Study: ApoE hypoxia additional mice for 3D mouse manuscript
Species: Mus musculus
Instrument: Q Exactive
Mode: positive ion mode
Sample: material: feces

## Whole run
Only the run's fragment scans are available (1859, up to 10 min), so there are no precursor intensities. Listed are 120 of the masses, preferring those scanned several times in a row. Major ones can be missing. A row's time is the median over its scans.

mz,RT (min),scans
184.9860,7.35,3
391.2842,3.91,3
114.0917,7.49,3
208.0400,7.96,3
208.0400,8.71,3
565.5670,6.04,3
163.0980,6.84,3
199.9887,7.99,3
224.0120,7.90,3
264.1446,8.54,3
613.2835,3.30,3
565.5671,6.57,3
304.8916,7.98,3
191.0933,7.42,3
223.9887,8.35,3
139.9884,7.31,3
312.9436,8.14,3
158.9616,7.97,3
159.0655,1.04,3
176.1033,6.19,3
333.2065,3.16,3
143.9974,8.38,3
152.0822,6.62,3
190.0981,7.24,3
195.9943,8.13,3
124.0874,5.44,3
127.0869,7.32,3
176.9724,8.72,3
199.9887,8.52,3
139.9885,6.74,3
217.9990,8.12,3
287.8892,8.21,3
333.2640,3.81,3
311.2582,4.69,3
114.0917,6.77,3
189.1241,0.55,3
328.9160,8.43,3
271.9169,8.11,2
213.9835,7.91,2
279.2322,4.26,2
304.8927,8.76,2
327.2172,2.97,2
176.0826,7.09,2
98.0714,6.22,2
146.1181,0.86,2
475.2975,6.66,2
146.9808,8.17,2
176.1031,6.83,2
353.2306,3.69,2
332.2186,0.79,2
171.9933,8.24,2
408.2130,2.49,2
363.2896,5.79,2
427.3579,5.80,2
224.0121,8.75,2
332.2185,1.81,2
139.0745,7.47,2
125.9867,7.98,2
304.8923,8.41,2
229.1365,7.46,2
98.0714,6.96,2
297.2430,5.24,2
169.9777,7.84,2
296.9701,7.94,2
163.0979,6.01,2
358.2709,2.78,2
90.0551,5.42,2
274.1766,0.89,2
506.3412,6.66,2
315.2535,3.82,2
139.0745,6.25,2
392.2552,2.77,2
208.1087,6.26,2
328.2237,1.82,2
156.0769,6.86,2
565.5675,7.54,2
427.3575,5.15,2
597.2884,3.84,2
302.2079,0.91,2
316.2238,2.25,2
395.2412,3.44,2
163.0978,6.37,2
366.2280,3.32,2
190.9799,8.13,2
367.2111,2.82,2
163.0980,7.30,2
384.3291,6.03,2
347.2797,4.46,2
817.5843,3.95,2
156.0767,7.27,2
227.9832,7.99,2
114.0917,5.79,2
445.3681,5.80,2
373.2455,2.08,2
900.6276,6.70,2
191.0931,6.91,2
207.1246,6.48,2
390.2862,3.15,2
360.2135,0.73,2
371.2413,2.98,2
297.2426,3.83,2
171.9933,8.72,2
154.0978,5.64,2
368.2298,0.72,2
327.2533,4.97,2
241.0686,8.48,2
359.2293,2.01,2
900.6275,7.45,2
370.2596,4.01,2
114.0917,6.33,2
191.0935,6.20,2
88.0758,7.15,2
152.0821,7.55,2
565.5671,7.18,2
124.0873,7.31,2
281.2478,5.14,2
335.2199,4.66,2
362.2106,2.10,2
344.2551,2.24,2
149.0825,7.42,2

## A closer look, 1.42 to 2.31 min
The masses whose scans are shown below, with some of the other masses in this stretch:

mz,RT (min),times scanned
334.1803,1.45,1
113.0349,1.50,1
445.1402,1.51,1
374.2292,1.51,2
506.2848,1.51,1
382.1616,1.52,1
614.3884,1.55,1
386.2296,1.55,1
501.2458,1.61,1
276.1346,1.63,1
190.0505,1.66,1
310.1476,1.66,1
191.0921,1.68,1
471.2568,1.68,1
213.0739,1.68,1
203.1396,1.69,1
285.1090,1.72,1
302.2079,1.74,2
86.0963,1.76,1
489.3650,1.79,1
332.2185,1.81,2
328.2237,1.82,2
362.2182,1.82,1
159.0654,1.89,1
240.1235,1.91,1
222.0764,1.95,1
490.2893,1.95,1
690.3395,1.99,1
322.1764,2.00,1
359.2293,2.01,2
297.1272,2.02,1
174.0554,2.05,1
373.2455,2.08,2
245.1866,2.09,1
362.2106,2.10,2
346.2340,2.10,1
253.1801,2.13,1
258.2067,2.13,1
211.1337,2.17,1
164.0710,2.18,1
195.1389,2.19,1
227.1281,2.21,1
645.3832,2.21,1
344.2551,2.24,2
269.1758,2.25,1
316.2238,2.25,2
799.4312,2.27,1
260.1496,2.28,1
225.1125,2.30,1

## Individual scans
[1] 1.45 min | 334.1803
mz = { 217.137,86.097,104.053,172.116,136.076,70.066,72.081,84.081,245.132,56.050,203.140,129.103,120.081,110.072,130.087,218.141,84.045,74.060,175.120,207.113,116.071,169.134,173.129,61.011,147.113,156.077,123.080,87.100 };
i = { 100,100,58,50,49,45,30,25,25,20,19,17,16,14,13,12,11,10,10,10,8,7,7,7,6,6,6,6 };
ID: Tentatively Met-Leu-Ala, CSCCC(N)C(=O)NC(CC(C)C)C(=O)NC(C)C(=O)O or a related isomer (C14H27N3O4S, [M+H]+). Confidence 0.51.
Chance of each structure for C14H27N3O4S [M+H]+: 13% Met-Leu-Ala, CSCCC(N)C(=O)NC(CC(C)C)C(=O)NC(C)C(=O)O | 9% Met-Ile-Ala, CCC(C)C(NC(=O)C(N)CCSC)C(=O)NC(C)C(=O)O | 78% something else
Peak formulas, by exact mass: 245.132 = C11H21N2O2S+ (C3H7NO2 lost) | 217.137 = C10H21N2OS+ | 207.113 = C11H15N2O2+ | 203.140 = C9H19N2O3+ | 173.129 = C8H17N2O2+ | 172.116 = C9H18NS+ | 169.134 = C9H17N2O+ | 156.077 = C6H10N3O2+ | 147.113 = C6H15N2O2+ | 136.076 = C8H10NO+ | 130.087 = C6H12NO2+ | 129.103 = C6H13N2O+ | 120.081 = C8H10N+ | 116.071 = C5H10NO2+ | 110.072 = C5H8N3+ | 104.053 = C4H10NS+ | 86.097 = C5H12N+ | 84.081 = C5H10N+ | 84.045 = C4H6NO+ | 74.060 = C3H8NO+ | 72.081 = C4H10N+ | 70.066 = C4H8N+ | 61.011 = C2H5S+ | 56.050 = C3H6N+

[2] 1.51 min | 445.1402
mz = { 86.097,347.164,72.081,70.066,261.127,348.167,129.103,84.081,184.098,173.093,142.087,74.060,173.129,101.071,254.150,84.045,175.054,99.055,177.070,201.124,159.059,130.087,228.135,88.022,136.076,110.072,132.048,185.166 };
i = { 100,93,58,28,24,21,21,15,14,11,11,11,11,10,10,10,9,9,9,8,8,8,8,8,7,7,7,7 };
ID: Likely formula C15H29N2O9PS ([M+H]+, ion C15H30N2O9PS+). Confidence 0.70.
Peak formulas, by exact mass: 347.164 = C15H27N2O5S+ (H3PO4 lost) | 261.127 = C11H21N2O3S+ | 201.124 = C9H17N2O3+ | 185.166 = C10H21N2O+ | 184.098 = C9H14NO3+ | 173.129 = C8H17N2O2+ | 173.093 = C7H13N2O3+ | 159.059 = C6H11N2OS+ | 142.087 = C7H12NO2+ | 136.076 = C8H10NO+ | 132.048 = C5H10NOS+ | 130.087 = C6H12NO2+ | 129.103 = C6H13N2O+ | 101.071 = C4H9N2O+ | 99.055 = C4H7N2O+ | 88.022 = C3H6NS+ | 86.097 = C5H12N+ | 84.081 = C5H10N+ | 84.045 = C4H6NO+ | 74.060 = C3H8NO+ | 72.081 = C4H10N+ | 70.066 = C4H8N+

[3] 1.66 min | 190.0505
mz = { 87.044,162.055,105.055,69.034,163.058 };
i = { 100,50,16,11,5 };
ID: Ion formula C10H8NO3+; adduct and structure open.

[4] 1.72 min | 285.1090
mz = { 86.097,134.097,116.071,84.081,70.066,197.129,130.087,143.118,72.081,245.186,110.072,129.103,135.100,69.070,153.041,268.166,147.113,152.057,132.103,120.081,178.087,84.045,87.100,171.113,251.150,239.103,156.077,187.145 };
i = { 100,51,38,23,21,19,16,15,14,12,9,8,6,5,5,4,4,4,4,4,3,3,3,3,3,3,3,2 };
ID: Formula candidates: C12H17N2O6+, score 0.72. Top candidate: [M+H]+ of C12H16N2O6. If C12H17N2O6+: fragment formulas: 197.129 C10H17N2O2+, 134.097 C9H12N+, 130.087 C6H12NO2+, 129.103 C6H13N2O+, 116.071 C5H10NO2+, 86.097 C5H12N+, 84.081 C5H10N+, 72.081 C4H10N+, 70.066 C4H8N+, 69.070 C5H9+.

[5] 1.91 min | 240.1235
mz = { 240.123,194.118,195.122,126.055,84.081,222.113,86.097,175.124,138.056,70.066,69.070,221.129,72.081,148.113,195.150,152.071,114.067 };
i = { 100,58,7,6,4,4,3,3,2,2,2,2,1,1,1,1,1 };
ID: Likely formula C12H17NO4 ([M+H]+, ion C12H18NO4+). Confidence 0.98. Class: Carboxylic acids and derivatives.
Peak formulas, by exact mass: 240.123 = C12H18NO4+ (precursor) | 222.113 = C12H16NO3+ (H2O lost) | 194.118 = C11H16NO2+ (CH2O2 lost) | 126.055 = C6H8NO2+ | 86.097 = C5H12N+ | 84.081 = C5H10N+

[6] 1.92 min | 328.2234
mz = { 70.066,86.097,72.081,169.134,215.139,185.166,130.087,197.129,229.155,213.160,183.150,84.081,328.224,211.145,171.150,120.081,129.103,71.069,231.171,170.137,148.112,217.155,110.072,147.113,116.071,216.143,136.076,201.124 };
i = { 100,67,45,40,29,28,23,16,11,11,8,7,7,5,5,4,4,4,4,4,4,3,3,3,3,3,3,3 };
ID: Likely formula C16H29N3O4 ([M+H]+, ion C16H30N3O4+). Confidence 0.99. Class: Carboxylic acids and derivatives.
Chance of each structure for C16H29N3O4 [M+H]+: 8% Ile-Val-Pro, CCC(C)C(N)C(=O)NC(C(=O)N1CCCC1C(=O)O)C(C)C | 5% Leu-Val-Pro, CC(C)CC(N)C(=O)NC(C(=O)N1CCCC1C(=O)O)C(C)C | 87% something else
Peak formulas, by exact mass: 328.224 = C16H30N3O4+ (precursor) | 231.171 = C11H23N2O3+ (C5H7NO lost) | 229.155 = C11H21N2O3+ (C5H9NO lost) | 215.139 = C10H19N2O3+ | 213.160 = C11H21N2O2+ | 211.145 = C11H19N2O2+ | 197.129 = C10H17N2O2+ | 185.166 = C10H21N2O+ | 183.150 = C10H19N2O+ | 171.150 = C9H19N2O+ | 169.134 = C9H17N2O+ | 130.087 = C6H12NO2+ | 129.103 = C6H13N2O+ | 120.081 = C8H10N+ | 86.097 = C5H12N+ | 84.081 = C5H10N+ | 72.081 = C4H10N+ | 70.066 = C4H8N+

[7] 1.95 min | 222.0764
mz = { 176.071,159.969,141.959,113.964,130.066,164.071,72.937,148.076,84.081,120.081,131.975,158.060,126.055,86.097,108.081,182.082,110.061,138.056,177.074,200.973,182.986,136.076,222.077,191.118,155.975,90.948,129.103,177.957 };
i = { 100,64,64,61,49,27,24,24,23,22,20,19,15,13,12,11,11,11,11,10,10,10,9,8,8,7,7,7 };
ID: Ion formula C11H12NO4+; adduct and structure open. Confidence 0.92.
Peak formulas, by exact mass: 222.077 = C11H12NO4+ (precursor) | 176.071 = C10H10NO2+ (CH2O2 lost) | 164.071 = C9H10NO2+ (C2H2O2 lost) | 158.060 = C10H8NO+ (CH2O2 + H2O lost) | 148.076 = C9H10NO+ (C2H2O3 lost) | 138.056 = C7H8NO2+ (C4H4O2 lost) | 136.076 = C8H10NO+ (C3H2O3 lost) | 130.066 = C9H8N+ (C2H4O4 lost) | 126.055 = C6H8NO2+ (C5H4O2 lost) | 120.081 = C8H10N+ | 110.061 = C6H8NO+ | 108.081 = C7H10N+

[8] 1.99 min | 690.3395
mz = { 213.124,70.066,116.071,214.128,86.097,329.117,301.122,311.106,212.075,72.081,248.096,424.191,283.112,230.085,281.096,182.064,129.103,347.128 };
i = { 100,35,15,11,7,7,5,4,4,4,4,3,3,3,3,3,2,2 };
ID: Likely formula C30H51N5O11S ([M+H]+, ion C30H52N5O11S+). Confidence 0.89.
Chance of each structure for C30H51N5O11S [M+H]+: 20% CSCCC(NCC(=O)C(O)C(O)C(O)CO)C(=O)NC(C)C(=O)NC(CC(C)C)C(=O)N1CCCC1C(=O)N1CCCC1C(=O)O (in silico) | 80% something else
Peak formulas, by exact mass: 213.124 = C10H17N2O3+ | 116.071 = C5H10NO2+ | 86.097 = C5H12N+ | 70.066 = C4H8N+

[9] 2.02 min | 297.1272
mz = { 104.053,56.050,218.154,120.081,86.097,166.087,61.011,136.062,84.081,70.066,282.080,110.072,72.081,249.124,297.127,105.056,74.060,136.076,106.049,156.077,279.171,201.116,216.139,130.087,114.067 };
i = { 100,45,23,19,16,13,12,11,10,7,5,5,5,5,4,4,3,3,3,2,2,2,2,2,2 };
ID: Level 3: C14H20N2O3S | [M+H]+ | H-Met-Phe-OH or isomer | CSCCC(N)C(=O)NC(Cc1ccccc1)C(=O)O. (Organic acids and derivatives > Carboxylic acids and derivatives).
Peak formulas, by exact mass: 297.127 = C14H21N2O3S+ (precursor) | 249.124 = C13H17N2O3+ (CH4S lost) | 166.087 = C9H12NO2+ | 120.081 = C8H10N+ | 104.053 = C4H10NS+ | 86.097 = C5H12N+ | 84.081 = C5H10N+ | 74.060 = C3H8NO+ | 72.081 = C4H10N+ | 70.066 = C4H8N+ | 61.011 = C2H5S+ | 56.050 = C3H6N+

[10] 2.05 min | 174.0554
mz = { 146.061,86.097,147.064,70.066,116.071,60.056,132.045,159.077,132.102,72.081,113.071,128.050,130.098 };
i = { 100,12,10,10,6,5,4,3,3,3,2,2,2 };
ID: Ion formula C10H8NO2+; adduct and structure open. Confidence 0.99.
Chance of each structure: 9% N-Phenylmaleimide, O=C1C=CC(=O)N1c1ccccc1 as [M+H]+ | 6% (2-oxo-2,3-dihydro-1H-indol-3-yl)acetic acid, O=C(O)CC1C(O)=Nc2ccccc21 as [M+H-H2O]+ | 85% something else
Peak formulas, by exact mass: 146.061 = C9H8NO+ (CO lost) | 132.045 = C8H6NO+ (C2H2O lost)

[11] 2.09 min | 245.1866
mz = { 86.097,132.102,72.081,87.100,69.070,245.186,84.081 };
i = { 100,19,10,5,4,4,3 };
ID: Level 2: H-Leu-Ile-OH | C12H24N2O3 | [M+H]+ | CCC(C)C(NC(=O)C(N)CC(C)C)C(=O)O Isomers are not excluded. Belongs to Organic acids and derivatives > Carboxylic acids and derivatives.
Peak formulas, by exact mass: 245.186 = C12H25N2O3+ (precursor) | 132.102 = C6H14NO2+ | 86.097 = C5H12N+ | 84.081 = C5H10N+ | 72.081 = C4H10N+ | 69.070 = C5H9+

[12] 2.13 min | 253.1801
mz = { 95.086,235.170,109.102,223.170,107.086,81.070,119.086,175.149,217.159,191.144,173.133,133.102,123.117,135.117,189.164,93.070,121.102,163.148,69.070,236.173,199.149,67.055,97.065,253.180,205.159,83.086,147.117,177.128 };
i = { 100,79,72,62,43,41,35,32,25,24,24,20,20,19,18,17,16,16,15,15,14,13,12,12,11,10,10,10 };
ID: Likely formula C15H24O3 ([M+H]+, ion C15H25O3+). Confidence 0.88.
Peak formulas, by exact mass: 253.180 = C15H25O3+ (precursor) | 235.170 = C15H23O2+ (H2O lost) | 223.170 = C14H23O2+ (CH2O lost) | 217.159 = C15H21O+ (2 H2O lost) | 205.159 = C14H21O+ (CH4O2 lost) | 199.149 = C15H19+ (3 H2O lost) | 191.144 = C13H19O+ (C2H6O2 lost) | 189.164 = C14H21+ (CH2O2 + H2O lost) | 177.128 = C12H17O+ (C3H8O2 lost) | 175.149 = C13H19+ (C2H6O3 lost) | 173.133 = C13H17+ | 163.148 = C12H19+ (C3H6O3 lost) | 147.117 = C11H15+ | 135.117 = C10H15+ | 133.102 = C10H13+ | 123.117 = C9H15+ | 121.102 = C9H13+ | 119.086 = C9H11+ | 109.102 = C8H13+ | 107.086 = C8H11+ | 97.065 = C6H9O+ | 95.086 = C7H11+ | 93.070 = C7H9+ | 83.086 = C6H11+ | 81.070 = C6H9+ | 69.070 = C5H9+ | 67.055 = C5H7+

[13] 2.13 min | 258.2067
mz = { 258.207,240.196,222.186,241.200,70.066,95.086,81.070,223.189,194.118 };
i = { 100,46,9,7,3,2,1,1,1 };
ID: Likely formula C14H27NO3 ([M+H]+, ion C14H28NO3+). Confidence 0.95.
Chance of each structure for C14H27NO3 [M+H]+: 21% CC1NC(CCCCCCCC(=O)O)CCC1O | 79% something else
Peak formulas, by exact mass: 258.207 = C14H28NO3+ (precursor) | 240.196 = C14H26NO2+ (H2O lost) | 222.186 = C14H24NO+ (2 H2O lost) | 95.086 = C7H11+ | 70.066 = C4H8N+

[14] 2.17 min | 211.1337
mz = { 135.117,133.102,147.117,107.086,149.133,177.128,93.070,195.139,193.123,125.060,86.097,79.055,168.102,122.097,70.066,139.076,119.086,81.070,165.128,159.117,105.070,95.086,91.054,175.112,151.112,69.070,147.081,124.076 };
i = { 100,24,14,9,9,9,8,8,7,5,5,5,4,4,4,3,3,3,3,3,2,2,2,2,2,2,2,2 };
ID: Ion formula C12H19O3+; adduct and structure open. Confidence 1.00.
Peak formulas, by exact mass: 193.123 = C12H17O2+ (H2O lost) | 149.133 = C11H17+ (CH2O3 lost) | 147.117 = C11H15+ (CH2O2 + H2O lost) | 135.117 = C10H15+ (C2H4O3 lost) | 133.102 = C10H13+ (C2H6O3 lost) | 125.060 = C7H9O2+ (C5H10O lost) | 107.086 = C8H11+ | 93.070 = C7H9+ | 79.055 = C6H7+

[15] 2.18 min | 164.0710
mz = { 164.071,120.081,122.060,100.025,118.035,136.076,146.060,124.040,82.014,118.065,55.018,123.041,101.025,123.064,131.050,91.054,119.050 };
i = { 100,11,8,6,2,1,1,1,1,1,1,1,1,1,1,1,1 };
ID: Ion formula C9H10NO2+; adduct and structure open. Confidence 0.99.
Chance of each structure: 7% Tyrosine, NC(Cc1ccc(O)cc1)C(=O)O as [M+H-H2O]+ | 4% 7-Hydroxy-3,4-dihydrocarbostyril, O=C1CCc2ccc(O)cc2N1 as [M+H]+ | 89% something else
Peak formulas, by exact mass: 164.071 = C9H10NO2+ (precursor) | 146.060 = C9H8NO+ (H2O lost) | 136.076 = C8H10NO+ (CO lost) | 124.040 = C6H6NO2+ (C3H4 lost) | 122.060 = C7H8NO+ (C2H2O lost) | 120.081 = C8H10N+ (CO2 lost) | 119.050 = C8H7O+ (CH3NO lost) | 118.065 = C8H8N+ (CH2O2 lost) | 91.054 = C7H7+ (C2H3NO2 lost) | 55.018 = C3H3O+

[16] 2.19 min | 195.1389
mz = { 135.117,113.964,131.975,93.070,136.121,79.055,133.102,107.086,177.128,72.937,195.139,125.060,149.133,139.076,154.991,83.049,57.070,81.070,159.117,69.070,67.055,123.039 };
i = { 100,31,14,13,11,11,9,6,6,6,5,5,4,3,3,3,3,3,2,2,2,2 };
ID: Ion formula C12H19O2+; adduct and structure open. Confidence 1.00.
Peak formulas, by exact mass: 195.139 = C12H19O2+ (precursor) | 177.128 = C12H17O+ (H2O lost) | 149.133 = C11H17+ (CH2O2 lost) | 135.117 = C10H15+ (C2H4O2 lost) | 133.102 = C10H13+ (C2H6O2 lost) | 125.060 = C7H9O2+ (C5H10 lost) | 107.086 = C8H11+ (C4H8O2 lost) | 93.070 = C7H9+ | 79.055 = C6H7+

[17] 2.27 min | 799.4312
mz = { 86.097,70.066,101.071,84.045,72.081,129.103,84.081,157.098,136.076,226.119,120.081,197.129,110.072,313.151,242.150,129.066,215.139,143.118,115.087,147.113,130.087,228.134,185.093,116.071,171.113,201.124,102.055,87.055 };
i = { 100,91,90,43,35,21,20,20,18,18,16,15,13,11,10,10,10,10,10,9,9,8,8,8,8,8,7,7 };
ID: Likely formula C34H58N10O12 ([M+H]+, ion C34H59N10O12+). Confidence 0.87.
Peak formulas, by exact mass: 242.150 = C11H20N3O3+ | 228.134 = C10H18N3O3+ | 226.119 = C10H16N3O3+ | 215.139 = C10H19N2O3+ | 201.124 = C9H17N2O3+ | 197.129 = C10H17N2O2+ | 185.093 = C8H13N2O3+ | 171.113 = C8H15N2O2+ | 157.098 = C7H13N2O2+ | 147.113 = C6H15N2O2+ | 143.118 = C7H15N2O+ | 136.076 = C8H10NO+ | 130.087 = C6H12NO2+ | 129.103 = C6H13N2O+ | 129.066 = C5H9N2O2+ | 120.081 = C8H10N+ | 116.071 = C5H10NO2+ | 115.087 = C5H11N2O+ | 110.072 = C5H8N3+ | 102.055 = C4H8NO2+ | 101.071 = C4H9N2O+ | 87.055 = C3H7N2O+ | 86.097 = C5H12N+ | 84.081 = C5H10N+ | 84.045 = C4H6NO+ | 72.081 = C4H10N+ | 70.066 = C4H8N+

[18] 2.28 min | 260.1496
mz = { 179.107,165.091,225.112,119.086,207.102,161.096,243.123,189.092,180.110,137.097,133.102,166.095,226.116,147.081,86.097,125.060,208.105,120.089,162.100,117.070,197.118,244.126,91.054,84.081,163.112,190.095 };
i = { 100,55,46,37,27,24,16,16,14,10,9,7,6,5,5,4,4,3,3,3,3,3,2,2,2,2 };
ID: Ion formula C12H22NO5+; adduct and structure open. Confidence 1.00.
Peak formulas, by exact mass: 243.123 = C12H19O5+ (NH3 lost) | 225.112 = C12H17O4+ (H2O + NH3 lost) | 207.102 = C12H15O3+ (2 H2O + NH3 lost) | 189.092 = C12H13O2+ | 179.107 = C11H15O2+ | 165.091 = C10H13O2+ | 161.096 = C11H13O+ | 147.081 = C10H11O+ | 137.097 = C9H13O+ | 133.102 = C10H13+ | 119.086 = C9H11+

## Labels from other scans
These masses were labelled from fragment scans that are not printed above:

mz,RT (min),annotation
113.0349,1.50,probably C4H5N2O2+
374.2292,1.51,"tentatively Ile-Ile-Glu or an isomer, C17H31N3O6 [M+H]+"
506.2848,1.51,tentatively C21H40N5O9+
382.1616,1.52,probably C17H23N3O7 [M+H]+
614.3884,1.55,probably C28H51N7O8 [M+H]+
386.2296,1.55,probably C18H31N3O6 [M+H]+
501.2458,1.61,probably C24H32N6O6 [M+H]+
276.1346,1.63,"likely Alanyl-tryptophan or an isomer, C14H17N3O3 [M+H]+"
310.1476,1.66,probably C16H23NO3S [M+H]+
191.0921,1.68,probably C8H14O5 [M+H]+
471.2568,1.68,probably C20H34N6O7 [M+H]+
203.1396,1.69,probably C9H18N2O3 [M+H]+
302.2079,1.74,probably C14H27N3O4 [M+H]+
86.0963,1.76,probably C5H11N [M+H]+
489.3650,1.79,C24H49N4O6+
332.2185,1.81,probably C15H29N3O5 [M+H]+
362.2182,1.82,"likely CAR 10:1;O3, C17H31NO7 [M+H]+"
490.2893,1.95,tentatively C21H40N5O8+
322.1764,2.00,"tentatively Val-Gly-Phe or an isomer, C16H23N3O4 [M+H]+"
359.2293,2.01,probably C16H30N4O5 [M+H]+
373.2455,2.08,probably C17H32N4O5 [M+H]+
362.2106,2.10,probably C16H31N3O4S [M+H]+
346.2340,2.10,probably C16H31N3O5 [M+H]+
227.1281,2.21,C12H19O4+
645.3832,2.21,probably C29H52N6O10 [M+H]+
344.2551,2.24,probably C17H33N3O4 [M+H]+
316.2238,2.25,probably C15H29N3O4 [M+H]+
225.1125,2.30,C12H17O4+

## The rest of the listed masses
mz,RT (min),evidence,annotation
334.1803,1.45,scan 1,"tentatively Met-Leu-Ala or an isomer, C14H27N3O4S [M+H]+"
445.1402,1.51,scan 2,probably C15H29N2O9PS [M+H]+
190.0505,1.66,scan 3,probably C10H8NO3+
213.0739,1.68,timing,probably [M+Na]+ of the molecule that gives 191.0921 (C8H14O5)
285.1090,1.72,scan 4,unknown
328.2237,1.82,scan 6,probably C16H29N3O4 [M+H]+
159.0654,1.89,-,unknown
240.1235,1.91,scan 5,probably C12H17NO4 [M+H]+
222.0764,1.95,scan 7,C11H12NO4+
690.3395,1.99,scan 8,probably C30H51N5O11S [M+H]+
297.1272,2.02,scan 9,"tentatively H-Met-Phe-OH or an isomer, C14H20N2O3S [M+H]+"
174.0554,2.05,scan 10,C10H8NO2+
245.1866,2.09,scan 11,"putatively H-Leu-Ile-OH or an isomer, C12H24N2O3 [M+H]+"
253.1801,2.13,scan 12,probably C15H24O3 [M+H]+
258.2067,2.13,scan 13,probably C14H27NO3 [M+H]+
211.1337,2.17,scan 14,C12H19O3+
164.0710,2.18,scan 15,C9H10NO2+
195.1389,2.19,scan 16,C12H19O2+
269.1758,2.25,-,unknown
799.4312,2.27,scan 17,probably C34H58N10O12 [M+H]+
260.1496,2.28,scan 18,C12H22NO5+

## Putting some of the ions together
- At 1.68 min, 2 masses probably come from one molecule, C8H14O5: 191.0921 [M+H]+ and 213.0739 [M+Na]+.